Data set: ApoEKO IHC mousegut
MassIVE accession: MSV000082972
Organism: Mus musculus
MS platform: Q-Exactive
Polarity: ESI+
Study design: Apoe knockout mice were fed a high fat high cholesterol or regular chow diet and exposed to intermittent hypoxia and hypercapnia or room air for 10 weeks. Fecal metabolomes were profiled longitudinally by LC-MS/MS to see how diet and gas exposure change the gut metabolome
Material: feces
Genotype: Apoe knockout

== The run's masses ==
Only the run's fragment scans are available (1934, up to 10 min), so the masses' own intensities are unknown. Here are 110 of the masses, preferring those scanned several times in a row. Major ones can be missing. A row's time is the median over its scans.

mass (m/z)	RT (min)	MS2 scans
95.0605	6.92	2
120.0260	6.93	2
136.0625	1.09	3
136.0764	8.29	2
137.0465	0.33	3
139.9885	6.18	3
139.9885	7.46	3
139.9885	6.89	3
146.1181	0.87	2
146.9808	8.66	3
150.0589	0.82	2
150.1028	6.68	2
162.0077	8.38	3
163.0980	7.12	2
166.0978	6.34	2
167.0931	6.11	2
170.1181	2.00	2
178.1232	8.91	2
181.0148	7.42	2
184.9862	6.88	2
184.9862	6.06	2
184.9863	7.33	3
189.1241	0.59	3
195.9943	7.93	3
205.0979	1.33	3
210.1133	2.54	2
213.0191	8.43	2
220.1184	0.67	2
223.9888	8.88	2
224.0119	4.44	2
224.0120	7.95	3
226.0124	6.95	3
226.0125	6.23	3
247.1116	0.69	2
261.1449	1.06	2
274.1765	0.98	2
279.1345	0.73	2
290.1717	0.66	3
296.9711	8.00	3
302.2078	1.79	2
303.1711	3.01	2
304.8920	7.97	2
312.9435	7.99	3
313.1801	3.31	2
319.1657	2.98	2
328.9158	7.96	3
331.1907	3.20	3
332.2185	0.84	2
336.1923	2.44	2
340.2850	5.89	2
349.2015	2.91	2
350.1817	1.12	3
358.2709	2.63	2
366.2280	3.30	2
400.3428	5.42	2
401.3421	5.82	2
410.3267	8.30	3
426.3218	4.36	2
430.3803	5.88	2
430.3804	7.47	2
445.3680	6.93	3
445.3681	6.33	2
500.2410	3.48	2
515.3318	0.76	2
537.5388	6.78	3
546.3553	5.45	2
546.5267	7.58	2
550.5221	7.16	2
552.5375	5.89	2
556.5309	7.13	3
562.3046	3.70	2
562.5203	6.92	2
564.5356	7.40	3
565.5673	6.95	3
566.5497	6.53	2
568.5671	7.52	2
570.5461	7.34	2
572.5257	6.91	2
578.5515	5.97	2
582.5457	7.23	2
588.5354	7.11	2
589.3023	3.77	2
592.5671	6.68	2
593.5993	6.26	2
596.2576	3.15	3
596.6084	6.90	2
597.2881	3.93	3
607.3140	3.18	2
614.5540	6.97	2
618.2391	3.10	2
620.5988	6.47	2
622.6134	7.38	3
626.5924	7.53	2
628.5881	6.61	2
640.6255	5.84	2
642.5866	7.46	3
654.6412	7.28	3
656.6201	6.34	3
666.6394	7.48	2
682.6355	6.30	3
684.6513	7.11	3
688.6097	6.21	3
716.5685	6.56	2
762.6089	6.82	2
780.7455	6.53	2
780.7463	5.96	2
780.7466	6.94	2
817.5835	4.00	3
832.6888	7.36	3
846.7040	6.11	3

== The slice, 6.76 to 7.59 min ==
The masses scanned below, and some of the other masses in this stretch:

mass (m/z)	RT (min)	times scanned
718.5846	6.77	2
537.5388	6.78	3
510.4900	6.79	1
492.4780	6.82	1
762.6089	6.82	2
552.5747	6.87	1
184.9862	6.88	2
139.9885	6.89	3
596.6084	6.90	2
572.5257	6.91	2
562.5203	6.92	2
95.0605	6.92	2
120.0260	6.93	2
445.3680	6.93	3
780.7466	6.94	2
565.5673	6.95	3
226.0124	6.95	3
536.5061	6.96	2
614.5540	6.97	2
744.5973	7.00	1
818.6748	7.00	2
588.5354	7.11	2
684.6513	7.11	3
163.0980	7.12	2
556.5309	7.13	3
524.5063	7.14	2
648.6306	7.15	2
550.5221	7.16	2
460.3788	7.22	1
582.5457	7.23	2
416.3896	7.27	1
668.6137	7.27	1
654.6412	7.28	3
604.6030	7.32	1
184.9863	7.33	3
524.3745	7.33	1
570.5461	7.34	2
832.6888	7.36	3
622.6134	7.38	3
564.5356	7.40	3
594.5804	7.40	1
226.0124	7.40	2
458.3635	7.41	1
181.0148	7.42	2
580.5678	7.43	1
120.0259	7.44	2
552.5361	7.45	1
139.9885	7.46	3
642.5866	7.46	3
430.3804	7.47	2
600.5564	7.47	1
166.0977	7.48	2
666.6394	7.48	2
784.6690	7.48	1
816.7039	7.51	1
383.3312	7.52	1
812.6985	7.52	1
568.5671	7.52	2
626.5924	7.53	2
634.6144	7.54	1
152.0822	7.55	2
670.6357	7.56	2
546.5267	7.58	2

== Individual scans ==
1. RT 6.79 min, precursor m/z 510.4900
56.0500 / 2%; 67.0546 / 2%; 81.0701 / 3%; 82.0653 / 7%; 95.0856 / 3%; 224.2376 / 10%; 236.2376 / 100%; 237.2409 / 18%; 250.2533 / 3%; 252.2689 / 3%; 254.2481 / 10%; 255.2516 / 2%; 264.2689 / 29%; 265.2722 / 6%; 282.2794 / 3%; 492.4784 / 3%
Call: Fragment formulas: 264.2689 C18H34N+, 254.2481 C16H32NO+, 236.2376 C16H30N+. A weak lead: Cer 32:1;O2, C32H63NO3, [M+H]+.

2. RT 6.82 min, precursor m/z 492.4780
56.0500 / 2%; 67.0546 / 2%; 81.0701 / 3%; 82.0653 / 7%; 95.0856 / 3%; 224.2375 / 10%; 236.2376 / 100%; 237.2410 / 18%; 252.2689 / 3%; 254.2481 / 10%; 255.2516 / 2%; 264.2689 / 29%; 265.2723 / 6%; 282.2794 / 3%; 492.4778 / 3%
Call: Comes out with scan 1, and the two masses fit one molecule, C32H63NO3, as [M+H]+ there and [M+H-H2O]+ here. A weak lead: Cer 32:1;O2, C32H63NO3, [M+H-H2O]+.

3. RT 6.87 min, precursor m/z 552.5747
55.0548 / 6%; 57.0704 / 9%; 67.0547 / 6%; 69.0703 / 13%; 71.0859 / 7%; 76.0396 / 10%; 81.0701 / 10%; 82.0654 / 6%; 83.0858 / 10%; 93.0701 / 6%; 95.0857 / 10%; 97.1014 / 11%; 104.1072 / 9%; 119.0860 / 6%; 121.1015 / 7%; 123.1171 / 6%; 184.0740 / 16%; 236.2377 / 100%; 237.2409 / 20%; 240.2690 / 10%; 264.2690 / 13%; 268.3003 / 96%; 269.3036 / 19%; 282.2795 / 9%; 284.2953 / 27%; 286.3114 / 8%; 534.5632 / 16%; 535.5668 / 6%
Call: Ion formula probably C36H74NO2+. A better scan would help confirm this.
Chance of each structure for C36H73NO2 [M+H]+: N-[(2S,3R)-3-hydroxyoctadecan-2-yl]octadecanamide, CCCCCCCCCCCCCCCCCC(=O)NC(C)C(O)CCCCCCCCCCCCCCC: 0.24; something else: 0.76

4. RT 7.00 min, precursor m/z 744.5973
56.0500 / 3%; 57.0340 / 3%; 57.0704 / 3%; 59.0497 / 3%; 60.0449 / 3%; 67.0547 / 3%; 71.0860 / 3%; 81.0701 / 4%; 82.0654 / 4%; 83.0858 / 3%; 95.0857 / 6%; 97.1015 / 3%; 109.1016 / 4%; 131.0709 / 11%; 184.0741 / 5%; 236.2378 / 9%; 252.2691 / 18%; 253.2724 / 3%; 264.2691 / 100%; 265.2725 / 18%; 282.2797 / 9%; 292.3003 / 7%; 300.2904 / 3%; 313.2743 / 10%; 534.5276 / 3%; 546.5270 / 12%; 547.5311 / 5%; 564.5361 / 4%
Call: Peaks explained: 264.2691 C18H34N+, 252.2691 C17H34N+. Ion C42H82NO9+, likely [M+H]+ of C42H81NO9; structure open.

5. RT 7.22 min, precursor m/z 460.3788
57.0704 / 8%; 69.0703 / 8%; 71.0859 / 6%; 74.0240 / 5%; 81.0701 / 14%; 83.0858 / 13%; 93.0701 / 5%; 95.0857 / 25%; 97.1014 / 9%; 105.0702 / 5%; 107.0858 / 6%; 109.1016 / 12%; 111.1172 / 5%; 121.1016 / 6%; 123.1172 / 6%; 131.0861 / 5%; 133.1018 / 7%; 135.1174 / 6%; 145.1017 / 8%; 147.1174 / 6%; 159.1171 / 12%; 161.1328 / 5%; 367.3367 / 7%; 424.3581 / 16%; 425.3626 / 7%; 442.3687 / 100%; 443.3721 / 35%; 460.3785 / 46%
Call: Assigned product ions: 442.3687 C29H48NO2+, 424.3581 C29H46NO+, 95.0857 C7H11+, 81.0701 C6H9+. Ion C29H50NO3+, likely [M+H]+ of C29H49NO3; structure open.

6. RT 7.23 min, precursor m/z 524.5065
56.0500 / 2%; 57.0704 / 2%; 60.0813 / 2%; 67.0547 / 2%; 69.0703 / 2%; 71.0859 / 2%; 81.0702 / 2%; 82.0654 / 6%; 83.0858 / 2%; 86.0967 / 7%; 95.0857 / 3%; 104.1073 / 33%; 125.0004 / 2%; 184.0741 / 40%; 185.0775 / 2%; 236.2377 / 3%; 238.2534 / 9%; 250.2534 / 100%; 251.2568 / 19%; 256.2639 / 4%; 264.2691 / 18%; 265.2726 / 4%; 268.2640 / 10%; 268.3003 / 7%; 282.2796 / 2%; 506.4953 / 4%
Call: Low-mass fragments fit 104.1073 C5H14NO+, 86.0967 C5H12N+, 82.0654 C5H8N+.

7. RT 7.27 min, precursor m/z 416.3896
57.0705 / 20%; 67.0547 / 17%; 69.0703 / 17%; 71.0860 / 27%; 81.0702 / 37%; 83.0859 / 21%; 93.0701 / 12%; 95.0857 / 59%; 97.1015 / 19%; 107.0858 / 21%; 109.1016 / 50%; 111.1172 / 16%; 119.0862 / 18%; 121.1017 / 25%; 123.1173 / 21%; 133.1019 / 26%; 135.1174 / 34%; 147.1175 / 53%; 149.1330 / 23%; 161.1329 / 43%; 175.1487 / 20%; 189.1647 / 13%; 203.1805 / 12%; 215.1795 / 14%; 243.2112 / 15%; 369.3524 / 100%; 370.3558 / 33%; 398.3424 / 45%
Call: Fragment formulas: 369.3524 C27H45+, 161.1329 C12H17+, 147.1175 C11H15+, 109.1016 C8H13+, 95.0857 C7H11+, 81.0702 C6H9+. Ion C28H50NO+, likely [M+H]+ of C28H49NO; structure open.
Chance of each structure for C28H49NO [M+H]+: CC(C)CCCC(C)C1CCC2C3C(CN)C=C4CC(O)CCC4(C)C3CCC12C: 0.05; CONC1CCC2(C)C(=CCC3C2CCC2(C)C(C(C)CCCC(C)C)CCC32)C1 (in silico): 0.04; CC(C)CCCC(C)C1CCC2C3CC=C4CC(O)CCC4(CCN)C3CCC12C: 0.03; CC(C)CCCC(C)C1CCC2C3CC=C4CC(NCO)CCC4(C)C3CCC12C (in silico): 0.03; CC(C)CCCC(C)C1CCC2C3CC=C4CC(OCN)CCC4(C)C3CCC12C (in silico): 0.03; something else: 0.82

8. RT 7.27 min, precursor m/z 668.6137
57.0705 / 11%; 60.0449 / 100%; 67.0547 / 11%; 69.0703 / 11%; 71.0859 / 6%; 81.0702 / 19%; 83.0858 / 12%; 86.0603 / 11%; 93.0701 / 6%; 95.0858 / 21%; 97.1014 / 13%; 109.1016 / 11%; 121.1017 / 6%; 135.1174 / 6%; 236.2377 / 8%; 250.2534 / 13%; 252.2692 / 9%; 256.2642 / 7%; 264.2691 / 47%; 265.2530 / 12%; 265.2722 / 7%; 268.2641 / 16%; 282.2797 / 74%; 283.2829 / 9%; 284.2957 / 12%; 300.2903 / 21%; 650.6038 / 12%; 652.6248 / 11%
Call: Neutral losses: H2O to 650.6038. Low-mass fragments fit 97.1014 C7H13+, 95.0858 C7H11+, 83.0858 C6H11+, 81.0702 C6H9+, 60.0449 C2H6NO+.

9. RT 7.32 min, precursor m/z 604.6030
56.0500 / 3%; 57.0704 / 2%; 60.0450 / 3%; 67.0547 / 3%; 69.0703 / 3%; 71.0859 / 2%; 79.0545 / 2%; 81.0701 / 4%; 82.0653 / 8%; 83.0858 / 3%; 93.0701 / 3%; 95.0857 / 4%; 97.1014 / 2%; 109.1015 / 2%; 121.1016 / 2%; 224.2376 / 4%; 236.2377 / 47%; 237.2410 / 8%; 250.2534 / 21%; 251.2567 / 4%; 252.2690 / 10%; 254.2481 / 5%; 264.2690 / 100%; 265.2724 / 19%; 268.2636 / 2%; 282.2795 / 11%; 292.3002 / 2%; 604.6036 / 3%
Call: Fragment formulas: 264.2690 C18H34N+, 250.2534 C17H32N+, 236.2377 C16H30N+. Cer 40:1;O2, C40H79NO3, [M+H-H2O]+; ceramide by its class-specific fragments. Only the total of carbons and double bonds is known.

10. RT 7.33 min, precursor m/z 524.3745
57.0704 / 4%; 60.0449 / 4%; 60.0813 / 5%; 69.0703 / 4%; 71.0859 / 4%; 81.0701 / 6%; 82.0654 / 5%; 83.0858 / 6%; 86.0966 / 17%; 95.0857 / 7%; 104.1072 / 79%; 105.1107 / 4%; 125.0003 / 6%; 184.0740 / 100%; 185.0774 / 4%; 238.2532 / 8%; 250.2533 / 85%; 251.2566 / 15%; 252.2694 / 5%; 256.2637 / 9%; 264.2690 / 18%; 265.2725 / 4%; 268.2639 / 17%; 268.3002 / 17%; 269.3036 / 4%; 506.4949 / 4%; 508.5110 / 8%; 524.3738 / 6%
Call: Assigned ions: 264.2690 C18H34N+, 250.2533 C17H32N+, 184.0740 C5H15NO4P+, 104.1072 C5H14NO+. Ion formula C26H55NO7P+; adduct and structure open.

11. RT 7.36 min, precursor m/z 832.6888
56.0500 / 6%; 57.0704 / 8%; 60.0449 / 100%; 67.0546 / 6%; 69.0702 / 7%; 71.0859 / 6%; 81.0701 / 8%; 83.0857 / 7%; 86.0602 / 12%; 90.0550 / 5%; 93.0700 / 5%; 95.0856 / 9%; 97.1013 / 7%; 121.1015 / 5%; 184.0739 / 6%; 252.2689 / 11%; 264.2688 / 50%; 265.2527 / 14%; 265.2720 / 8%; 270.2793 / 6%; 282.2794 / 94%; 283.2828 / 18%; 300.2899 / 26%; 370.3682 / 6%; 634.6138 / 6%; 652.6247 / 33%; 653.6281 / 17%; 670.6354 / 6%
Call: Fragment formulas: 652.6247 C41H82NO4+, 282.2794 C18H36NO+, 264.2688 C18H34N+, 60.0449 C2H6NO+. Ion C47H94NO10+, likely [M+H]+ of C47H93NO10; structure open.

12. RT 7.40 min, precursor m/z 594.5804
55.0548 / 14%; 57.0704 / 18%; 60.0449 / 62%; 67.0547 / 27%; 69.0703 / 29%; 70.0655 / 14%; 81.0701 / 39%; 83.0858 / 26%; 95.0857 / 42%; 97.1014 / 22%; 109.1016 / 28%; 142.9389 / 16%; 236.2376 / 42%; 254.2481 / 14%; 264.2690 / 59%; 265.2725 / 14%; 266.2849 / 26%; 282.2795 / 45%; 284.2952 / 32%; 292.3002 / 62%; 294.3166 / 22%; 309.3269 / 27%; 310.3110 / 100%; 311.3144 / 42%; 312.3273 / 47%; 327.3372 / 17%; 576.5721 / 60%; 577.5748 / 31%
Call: Peaks explained: 576.5721 C38H74NO2+, 312.3273 C20H42NO+, 310.3110 C20H40NO+, 292.3002 C20H38N+, 264.2690 C18H34N+, 60.0449 C2H6NO+. Cer 38:1;O2, C38H75NO3, [M+H]+; ceramide by its class-specific fragments. Sum composition; the individual chains are not resolved.

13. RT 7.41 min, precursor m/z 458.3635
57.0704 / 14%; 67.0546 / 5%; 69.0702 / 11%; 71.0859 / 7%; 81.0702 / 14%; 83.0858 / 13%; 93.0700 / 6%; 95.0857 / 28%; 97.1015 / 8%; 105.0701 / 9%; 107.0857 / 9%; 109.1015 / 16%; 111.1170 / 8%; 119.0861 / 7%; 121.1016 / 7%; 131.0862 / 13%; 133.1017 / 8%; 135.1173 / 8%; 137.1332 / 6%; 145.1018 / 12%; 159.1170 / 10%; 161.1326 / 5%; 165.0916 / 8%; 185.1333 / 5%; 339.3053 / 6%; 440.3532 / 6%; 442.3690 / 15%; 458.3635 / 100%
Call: Assigned product ions: 109.1015 C8H13+, 95.0857 C7H11+, 81.0702 C6H9+. Ion formula C29H48NO3+; adduct and structure open.

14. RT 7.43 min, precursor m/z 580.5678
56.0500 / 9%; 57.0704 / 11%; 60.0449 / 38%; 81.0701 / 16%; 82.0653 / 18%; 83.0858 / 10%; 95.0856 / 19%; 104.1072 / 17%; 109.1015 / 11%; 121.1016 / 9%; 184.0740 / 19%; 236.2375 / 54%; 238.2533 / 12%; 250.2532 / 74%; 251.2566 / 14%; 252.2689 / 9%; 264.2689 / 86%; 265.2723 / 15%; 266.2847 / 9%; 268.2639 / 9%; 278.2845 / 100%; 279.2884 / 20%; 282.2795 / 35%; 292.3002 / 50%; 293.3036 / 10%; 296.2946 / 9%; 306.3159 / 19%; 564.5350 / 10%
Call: Assigned ions: 278.2845 C19H36N+, 264.2689 C18H34N+, 250.2532 C17H32N+. Cer 37:1;O2, C37H73NO3, [M+H]+; ceramide by its class-specific fragments.

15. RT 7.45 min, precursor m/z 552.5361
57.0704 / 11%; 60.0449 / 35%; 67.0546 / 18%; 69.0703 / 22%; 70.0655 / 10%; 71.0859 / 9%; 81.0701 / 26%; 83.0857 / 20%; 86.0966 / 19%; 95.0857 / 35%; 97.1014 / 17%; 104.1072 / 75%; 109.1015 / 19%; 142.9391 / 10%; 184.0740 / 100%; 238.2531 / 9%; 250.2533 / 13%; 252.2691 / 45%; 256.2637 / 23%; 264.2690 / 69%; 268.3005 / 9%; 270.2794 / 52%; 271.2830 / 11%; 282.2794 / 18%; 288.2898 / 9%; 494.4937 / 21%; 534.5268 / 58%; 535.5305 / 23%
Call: Assigned product ions: 534.5268 C35H68NO2+, 270.2794 C17H36NO+, 264.2690 C18H34N+, 252.2691 C17H34N+, 95.0857 C7H11+, 60.0449 C2H6NO+. [M+H]+ of Cer 18:1;O2/17:0, C35H69NO3 (rule-based lipid annotation). Double-bond positions are not determined.

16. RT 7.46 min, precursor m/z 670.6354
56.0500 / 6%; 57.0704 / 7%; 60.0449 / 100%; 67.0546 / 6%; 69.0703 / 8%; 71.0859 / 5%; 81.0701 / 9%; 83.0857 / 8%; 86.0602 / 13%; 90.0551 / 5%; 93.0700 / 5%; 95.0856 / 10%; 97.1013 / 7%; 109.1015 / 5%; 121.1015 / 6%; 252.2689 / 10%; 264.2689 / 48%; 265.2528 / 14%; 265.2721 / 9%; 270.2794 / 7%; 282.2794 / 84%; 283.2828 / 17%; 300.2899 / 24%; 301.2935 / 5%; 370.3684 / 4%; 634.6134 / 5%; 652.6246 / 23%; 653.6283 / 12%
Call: Peaks explained: 652.6246 C41H82NO4+, 300.2899 C18H38NO2+, 282.2794 C18H36NO+, 265.2528 C18H33O+, 264.2689 C18H34N+, 60.0449 C2H6NO+. Ion formula C41H84NO5+; adduct and structure open. Class: Sphingolipids.

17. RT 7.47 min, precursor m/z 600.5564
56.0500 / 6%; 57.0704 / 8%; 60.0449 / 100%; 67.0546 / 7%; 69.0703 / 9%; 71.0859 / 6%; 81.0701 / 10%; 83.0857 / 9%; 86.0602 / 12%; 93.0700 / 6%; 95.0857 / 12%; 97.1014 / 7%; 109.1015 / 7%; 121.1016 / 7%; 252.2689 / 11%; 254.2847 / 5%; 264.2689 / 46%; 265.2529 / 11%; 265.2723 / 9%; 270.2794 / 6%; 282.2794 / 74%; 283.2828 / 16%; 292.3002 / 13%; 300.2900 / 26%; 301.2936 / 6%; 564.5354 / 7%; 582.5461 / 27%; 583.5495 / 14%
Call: Fragments: 282.2794 C18H36NO+, 264.2689 C18H34N+, 60.0449 C2H6NO+. Ion formula C36H74NO5+; adduct and structure open.

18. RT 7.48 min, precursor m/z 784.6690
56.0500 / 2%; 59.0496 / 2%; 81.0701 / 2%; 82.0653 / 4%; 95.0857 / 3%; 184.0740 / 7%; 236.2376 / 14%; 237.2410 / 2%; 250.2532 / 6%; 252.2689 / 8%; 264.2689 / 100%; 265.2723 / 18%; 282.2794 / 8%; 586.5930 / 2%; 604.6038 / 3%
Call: Peaks explained: 282.2794 C18H36NO+, 264.2689 C18H34N+, 252.2689 C17H34N+, 236.2376 C16H30N+. [M+H]+ of HexCer 18:1;O2/22:0, C46H89NO8 (rule-based lipid annotation). Double-bond positions are not determined.

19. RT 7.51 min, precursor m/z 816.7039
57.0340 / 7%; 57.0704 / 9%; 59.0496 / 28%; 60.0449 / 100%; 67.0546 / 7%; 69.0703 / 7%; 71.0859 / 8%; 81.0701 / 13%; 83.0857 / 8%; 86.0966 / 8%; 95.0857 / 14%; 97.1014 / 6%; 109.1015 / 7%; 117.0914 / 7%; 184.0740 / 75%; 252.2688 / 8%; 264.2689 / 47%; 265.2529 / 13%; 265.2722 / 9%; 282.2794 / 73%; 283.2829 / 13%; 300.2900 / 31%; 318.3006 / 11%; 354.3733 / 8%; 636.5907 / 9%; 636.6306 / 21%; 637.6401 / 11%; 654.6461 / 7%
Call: Low-mass fragments fit 95.0857 C7H11+, 81.0701 C6H9+, 60.0449 C2H6NO+, 59.0496 C3H7O+, 57.0704 C4H9+.

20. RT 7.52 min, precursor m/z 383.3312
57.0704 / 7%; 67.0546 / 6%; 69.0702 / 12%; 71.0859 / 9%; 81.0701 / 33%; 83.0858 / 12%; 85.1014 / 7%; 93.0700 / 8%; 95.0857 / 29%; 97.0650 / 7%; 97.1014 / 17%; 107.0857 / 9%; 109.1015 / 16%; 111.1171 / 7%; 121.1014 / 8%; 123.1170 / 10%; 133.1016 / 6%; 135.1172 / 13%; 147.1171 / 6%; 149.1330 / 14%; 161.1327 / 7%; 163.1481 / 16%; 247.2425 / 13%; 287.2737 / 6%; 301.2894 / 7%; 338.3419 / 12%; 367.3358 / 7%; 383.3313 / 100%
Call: Assigned product ions: 163.1481 C12H19+, 97.1014 C7H13+, 95.0857 C7H11+, 81.0701 C6H9+. Ion formula C27H43O+; adduct and structure open.

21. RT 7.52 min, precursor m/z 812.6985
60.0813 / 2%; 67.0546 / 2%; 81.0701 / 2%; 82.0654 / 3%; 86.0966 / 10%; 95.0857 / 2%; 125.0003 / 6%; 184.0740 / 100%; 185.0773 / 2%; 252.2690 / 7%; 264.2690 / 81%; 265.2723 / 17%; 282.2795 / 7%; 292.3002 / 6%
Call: Fragments: 282.2795 C18H36NO+, 264.2690 C18H34N+, 252.2690 C17H34N+. hexosylceramide; HexCer 18:1;O2/24:0; C48H93NO8; [M+H]+. Double-bond positions are not determined.

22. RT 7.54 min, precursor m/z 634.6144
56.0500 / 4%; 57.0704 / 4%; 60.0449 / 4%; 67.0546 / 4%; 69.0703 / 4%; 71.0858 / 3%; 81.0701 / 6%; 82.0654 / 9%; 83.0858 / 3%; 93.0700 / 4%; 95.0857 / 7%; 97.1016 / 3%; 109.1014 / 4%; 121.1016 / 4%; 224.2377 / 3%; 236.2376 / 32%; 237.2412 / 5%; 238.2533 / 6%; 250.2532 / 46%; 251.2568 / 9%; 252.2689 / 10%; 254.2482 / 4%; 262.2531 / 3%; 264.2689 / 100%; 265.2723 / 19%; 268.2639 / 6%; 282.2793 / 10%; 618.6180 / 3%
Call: Assigned ions: 282.2793 C18H36NO+, 264.2689 C18H34N+, 252.2689 C17H34N+, 250.2532 C17H32N+, 236.2376 C16H30N+, 82.0654 C5H8N+. Lipid: Cer 41:2;O2 (C41H79NO3, [M+H]+).

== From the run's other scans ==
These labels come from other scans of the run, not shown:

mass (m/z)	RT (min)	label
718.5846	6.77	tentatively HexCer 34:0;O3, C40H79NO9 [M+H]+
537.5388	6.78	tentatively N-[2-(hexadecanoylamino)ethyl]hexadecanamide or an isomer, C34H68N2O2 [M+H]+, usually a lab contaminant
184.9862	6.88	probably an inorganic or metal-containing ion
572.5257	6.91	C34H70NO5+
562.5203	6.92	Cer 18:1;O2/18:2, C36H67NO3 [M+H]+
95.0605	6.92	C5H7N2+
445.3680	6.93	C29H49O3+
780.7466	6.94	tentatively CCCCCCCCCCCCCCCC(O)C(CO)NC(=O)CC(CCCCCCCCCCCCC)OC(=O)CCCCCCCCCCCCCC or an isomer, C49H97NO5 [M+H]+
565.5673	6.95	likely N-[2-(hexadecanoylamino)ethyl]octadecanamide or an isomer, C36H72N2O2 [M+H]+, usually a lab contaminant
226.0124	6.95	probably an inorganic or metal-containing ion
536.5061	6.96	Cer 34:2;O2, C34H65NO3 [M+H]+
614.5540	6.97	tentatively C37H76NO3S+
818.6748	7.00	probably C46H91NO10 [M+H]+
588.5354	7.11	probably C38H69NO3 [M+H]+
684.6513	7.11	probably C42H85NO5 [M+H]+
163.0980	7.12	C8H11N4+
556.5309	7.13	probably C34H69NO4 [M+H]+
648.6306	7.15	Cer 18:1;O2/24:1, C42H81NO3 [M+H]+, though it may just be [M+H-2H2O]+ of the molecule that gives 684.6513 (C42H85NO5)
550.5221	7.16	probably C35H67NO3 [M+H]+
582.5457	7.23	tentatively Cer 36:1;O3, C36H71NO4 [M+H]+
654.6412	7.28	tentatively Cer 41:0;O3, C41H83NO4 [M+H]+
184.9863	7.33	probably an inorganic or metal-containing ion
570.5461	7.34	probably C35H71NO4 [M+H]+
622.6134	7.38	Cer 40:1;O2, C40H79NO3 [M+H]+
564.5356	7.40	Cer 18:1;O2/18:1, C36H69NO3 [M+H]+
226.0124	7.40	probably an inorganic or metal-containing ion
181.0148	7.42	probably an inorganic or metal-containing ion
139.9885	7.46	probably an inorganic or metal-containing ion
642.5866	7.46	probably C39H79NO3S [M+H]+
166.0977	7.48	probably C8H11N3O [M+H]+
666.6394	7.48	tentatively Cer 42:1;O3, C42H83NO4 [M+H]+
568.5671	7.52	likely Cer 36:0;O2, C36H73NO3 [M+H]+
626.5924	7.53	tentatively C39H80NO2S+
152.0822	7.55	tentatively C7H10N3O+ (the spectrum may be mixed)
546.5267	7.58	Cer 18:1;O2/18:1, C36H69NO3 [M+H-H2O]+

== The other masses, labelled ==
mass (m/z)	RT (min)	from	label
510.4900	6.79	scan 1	tentatively Cer 32:1;O2, C32H63NO3 [M+H]+
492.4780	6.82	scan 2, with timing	probably [M+H-H2O]+ of the molecule that gives 510.4900 (tentatively Cer 32:1;O2)
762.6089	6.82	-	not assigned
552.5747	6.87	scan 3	tentatively C36H74NO2+
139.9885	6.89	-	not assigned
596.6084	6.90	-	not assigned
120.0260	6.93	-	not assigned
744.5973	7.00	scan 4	probably C42H81NO9 [M+H]+
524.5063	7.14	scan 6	not assigned
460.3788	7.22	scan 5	probably C29H49NO3 [M+H]+
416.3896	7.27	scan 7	probably C28H49NO [M+H]+
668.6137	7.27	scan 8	not assigned
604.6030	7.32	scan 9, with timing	probably [M+H-H2O]+ of the molecule that gives 622.6134 (Cer 40:1;O2)
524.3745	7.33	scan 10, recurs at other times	C26H55NO7P+ (perhaps background, or a peak's tail)
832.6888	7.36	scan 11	probably C47H93NO10 [M+H]+
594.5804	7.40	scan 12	Cer 38:1;O2, C38H75NO3 [M+H]+
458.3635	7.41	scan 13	C29H48NO3+
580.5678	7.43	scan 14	Cer 37:1;O2, C37H73NO3 [M+H]+
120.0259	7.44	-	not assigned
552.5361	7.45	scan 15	Cer 18:1;O2/17:0, C35H69NO3 [M+H]+
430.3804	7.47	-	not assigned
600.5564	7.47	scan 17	C36H74NO5+
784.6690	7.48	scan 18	HexCer 18:1;O2/22:0, C46H89NO8 [M+H]+
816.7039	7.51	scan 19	not assigned
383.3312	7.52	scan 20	C27H43O+
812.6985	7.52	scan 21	HexCer 18:1;O2/24:0, C48H93NO8 [M+H]+
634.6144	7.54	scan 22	Cer 41:2;O2, C41H79NO3 [M+H]+
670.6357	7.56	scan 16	C41H84NO5+

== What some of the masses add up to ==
- At 6.79 min, 2 masses probably come from one molecule, tentatively Cer 32:1;O2 (C32H63NO3): 510.4900 [M+H]+ and 492.4780 [M+H-H2O]+.
- At 7.38 min, 2 masses probably come from one molecule, Cer 40:1;O2 (C40H79NO3): 622.6134 [M+H]+ and 604.6030 [M+H-H2O]+.